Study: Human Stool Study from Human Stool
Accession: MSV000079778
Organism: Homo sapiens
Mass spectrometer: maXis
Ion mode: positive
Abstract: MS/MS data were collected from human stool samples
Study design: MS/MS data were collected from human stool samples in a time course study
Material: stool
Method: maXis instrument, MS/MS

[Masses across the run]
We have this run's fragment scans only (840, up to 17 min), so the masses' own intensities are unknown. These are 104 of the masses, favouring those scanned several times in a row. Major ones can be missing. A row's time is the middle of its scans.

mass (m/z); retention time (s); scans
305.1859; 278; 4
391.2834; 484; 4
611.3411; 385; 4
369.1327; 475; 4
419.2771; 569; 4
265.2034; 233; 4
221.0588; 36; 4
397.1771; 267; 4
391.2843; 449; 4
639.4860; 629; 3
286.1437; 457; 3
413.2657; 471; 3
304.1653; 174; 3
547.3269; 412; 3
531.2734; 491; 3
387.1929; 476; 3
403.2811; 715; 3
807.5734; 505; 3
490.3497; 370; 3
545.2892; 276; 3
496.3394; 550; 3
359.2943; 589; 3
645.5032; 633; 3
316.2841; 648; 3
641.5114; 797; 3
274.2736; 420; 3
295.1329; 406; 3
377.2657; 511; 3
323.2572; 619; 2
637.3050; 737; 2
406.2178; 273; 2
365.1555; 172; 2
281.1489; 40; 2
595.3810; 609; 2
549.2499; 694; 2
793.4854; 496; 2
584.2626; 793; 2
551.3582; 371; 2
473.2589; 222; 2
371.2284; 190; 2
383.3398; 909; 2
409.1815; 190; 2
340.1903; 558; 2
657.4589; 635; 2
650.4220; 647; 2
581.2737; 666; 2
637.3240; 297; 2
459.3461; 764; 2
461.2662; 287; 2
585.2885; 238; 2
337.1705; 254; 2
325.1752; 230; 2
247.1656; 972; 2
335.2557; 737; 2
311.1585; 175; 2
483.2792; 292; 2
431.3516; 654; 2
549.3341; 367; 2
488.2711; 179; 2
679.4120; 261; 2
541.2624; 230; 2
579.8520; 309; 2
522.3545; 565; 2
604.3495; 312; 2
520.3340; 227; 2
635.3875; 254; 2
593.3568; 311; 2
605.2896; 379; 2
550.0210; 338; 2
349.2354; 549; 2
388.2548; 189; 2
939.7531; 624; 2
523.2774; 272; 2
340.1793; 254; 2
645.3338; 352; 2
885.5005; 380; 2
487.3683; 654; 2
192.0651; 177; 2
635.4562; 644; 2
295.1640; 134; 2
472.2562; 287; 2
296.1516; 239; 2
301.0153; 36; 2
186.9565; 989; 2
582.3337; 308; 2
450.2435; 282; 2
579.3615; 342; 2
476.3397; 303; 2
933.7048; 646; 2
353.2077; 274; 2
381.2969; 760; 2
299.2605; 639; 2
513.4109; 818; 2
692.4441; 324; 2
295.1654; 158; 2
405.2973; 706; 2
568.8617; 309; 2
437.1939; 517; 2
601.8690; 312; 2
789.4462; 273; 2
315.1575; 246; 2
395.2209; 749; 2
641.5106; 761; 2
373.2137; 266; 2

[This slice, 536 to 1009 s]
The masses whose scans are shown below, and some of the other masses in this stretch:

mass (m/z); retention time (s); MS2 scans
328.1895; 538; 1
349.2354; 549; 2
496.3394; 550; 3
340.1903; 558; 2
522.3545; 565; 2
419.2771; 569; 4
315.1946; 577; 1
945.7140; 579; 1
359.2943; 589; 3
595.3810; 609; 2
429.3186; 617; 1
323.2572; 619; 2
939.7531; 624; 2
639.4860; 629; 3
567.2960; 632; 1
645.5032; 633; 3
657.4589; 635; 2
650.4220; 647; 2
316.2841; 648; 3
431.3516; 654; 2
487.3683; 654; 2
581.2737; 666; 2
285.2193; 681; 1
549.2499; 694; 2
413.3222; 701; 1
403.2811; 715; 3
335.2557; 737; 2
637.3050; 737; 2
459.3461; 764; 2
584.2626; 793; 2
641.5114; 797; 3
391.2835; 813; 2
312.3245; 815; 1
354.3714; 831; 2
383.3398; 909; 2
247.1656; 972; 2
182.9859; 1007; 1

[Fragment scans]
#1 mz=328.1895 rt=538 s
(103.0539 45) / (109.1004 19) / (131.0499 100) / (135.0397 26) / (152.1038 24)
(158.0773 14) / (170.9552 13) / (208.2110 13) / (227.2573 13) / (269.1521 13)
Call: Assigned product ions: 131.0499 C9H7O+, 109.1004 C8H13+, 103.0539 C8H7+. Tentative composition C20H26NO3+. Much of the strong signal is not assigned to this ion.

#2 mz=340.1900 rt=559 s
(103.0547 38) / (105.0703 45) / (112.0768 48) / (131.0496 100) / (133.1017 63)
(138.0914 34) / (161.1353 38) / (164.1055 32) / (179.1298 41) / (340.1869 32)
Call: Assigned ions: 133.1017 C10H13+, 131.0496 C9H7O+. Tentative composition C21H26NO3+.

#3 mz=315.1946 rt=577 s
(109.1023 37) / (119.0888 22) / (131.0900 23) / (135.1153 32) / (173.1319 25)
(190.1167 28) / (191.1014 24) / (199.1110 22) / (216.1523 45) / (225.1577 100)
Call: Peaks explained: 199.1110 C14H15O+, 173.1319 C13H17+, 109.1023 C8H13+. Tentative composition C20H27O3+. Much of the strong signal is not assigned to this ion.

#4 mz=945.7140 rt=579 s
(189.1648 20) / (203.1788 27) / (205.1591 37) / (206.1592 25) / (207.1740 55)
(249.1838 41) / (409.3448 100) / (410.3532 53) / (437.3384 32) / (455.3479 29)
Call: Assigned product ions: 409.3448 C29H45O+, 249.1838 C16H25O2+, 207.1740 C14H23O+, 205.1591 C14H21O+, 203.1788 C15H23+, 189.1648 C14H21+. Tentative composition C60H97O8+.

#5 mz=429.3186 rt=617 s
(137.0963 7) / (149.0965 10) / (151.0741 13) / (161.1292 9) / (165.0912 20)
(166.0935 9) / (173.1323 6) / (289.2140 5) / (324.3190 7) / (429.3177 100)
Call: By mass alone: 173.1323 C13H17+, 149.0965 C10H13O+. No confident formula. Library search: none.

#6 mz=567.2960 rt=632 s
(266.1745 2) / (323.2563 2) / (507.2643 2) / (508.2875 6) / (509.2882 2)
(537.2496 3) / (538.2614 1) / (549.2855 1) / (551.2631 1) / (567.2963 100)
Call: Precursor loses H2O to 549.2855. Formula candidates: C34H39N4O4+, score 0.11; C32H38F3N4O2+, score 0.09. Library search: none.

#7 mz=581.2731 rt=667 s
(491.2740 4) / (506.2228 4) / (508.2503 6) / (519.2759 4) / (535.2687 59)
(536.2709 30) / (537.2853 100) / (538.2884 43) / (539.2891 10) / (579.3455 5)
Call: Assigned product ions: 537.2853 C33H37N4O3+, 535.2687 C33H35N4O3+, 519.2759 C33H35N4O2+, 508.2503 C33H34NO4+. Likely formula C34H36N4O5 ([M+H]+, ion C34H37N4O5+). Class: Tetrapyrroles and derivatives.
Structure candidates for C34H36N4O5 [M+H]+, most likely first:
  C=Cc1c2[nH]c(c1C)C=C1NC(=C3c4[nH]c(c(C)c4C(=O)C3C(=O)O)C=c3[nH]c(c(C)c3CC)=C2)C(CCC(=O)O)C1C 0.44
  C=Cc1c(C)c2cc3nc(c(CC(=O)O)c4[nH]c(cc5nc(cc1[nH]2)C(C)=C5CC)c(C)c4C(=O)O)C(CCC=O)C3C 0.08
  CCC1=C(C)c2cc3nc(cc4[nH]c(c5c6[nH]c(cc1n2)c(C)c6C(=O)OC5=O)C(CCC(=O)O)C4C)C(C)=C3C(C)C 0.08
  something else 0.40

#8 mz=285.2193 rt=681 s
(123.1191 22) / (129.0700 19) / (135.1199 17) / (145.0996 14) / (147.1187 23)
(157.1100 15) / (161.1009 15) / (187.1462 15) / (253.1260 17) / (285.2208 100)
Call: Tentative composition C20H29O+. This scan alone may not settle the call. Much of the strong signal is not assigned to this ion.

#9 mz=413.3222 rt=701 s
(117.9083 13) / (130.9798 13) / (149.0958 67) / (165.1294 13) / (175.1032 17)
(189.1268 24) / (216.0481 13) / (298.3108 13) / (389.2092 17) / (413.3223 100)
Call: No confident formula. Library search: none.

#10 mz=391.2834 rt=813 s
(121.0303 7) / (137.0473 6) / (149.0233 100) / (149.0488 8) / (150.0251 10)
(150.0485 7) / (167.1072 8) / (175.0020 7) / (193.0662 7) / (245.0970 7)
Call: Fragments: 167.1072 C10H15O2+, 149.0233 C8H5O3+. Likely formula C24H38O4 ([M+H]+, ion C24H39O4+). Class: Benzene and substituted derivatives.
Structure candidates for C24H38O4 [M+H]+, most likely first:
  2-O-octan-3-yl 1-O-octyl benzene-1,2-dicarboxylate, CCCCCCCCOC(=O)c1ccccc1C(=O)OC(CC)CCCCC 0.11
  2-O-(5-methylhexyl) 1-O-nonyl benzene-1,2-dicarboxylate, CCCCCCCCCOC(=O)c1ccccc1C(=O)OCCCCC(C)C 0.06
  Dioctyl Phthalate, CCCCCCCCOC(=O)c1ccccc1C(=O)OCCCCCCCC 0.05
  something else 0.78

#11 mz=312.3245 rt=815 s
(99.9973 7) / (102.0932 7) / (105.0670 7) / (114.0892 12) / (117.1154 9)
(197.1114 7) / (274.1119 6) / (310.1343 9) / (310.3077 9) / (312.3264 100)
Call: Tentative composition C20H42NO+. This scan alone may not settle the call.

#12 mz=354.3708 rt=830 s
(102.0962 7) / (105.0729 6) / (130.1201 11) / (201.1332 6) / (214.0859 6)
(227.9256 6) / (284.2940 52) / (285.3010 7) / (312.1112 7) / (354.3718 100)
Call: [M+H]+ of C23H47NO; a weak lead is amylamine-C18:0, CCCCCCCCCCCCCCCCCC(=O)NCCCCC or something close to it.

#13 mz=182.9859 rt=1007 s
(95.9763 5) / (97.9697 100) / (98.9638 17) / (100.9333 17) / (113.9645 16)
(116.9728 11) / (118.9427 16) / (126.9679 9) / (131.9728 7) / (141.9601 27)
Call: Likely inorganic or metal-containing ion.

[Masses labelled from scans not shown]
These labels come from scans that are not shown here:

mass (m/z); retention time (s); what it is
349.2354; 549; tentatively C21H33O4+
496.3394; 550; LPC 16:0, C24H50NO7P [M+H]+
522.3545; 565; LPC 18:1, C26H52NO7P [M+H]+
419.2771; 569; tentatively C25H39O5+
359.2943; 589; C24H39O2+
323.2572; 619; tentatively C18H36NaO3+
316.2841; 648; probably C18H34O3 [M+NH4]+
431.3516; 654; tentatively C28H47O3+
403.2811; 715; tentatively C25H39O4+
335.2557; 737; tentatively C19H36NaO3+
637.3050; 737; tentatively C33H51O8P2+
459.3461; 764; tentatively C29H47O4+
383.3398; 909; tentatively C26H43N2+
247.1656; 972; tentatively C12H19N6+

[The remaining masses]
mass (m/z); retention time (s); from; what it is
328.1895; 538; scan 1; tentatively C20H26NO3+ (the spectrum may be mixed)
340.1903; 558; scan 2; tentatively C21H26NO3+
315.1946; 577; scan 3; tentatively C20H27O3+ (the spectrum may be mixed)
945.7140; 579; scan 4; tentatively C60H97O8+
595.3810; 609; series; likely a PEG-type polymer or detergent, in a series 44.026 Da apart in neutral mass
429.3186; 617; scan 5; unassigned
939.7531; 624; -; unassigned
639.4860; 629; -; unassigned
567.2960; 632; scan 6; unassigned
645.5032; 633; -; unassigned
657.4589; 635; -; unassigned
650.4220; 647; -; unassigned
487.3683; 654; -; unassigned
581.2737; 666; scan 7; probably C34H36N4O5 [M+H]+
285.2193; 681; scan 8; tentatively C20H29O+ (the spectrum may be mixed)
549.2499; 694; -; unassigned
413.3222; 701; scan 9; unassigned
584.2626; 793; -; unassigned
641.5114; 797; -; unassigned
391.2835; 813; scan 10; probably C24H38O4 [M+H]+
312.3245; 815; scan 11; tentatively C20H42NO+
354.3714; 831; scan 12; tentatively amylamine-C18:0 or an isomer, C23H47NO [M+H]+
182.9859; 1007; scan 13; probably an inorganic or metal-containing ion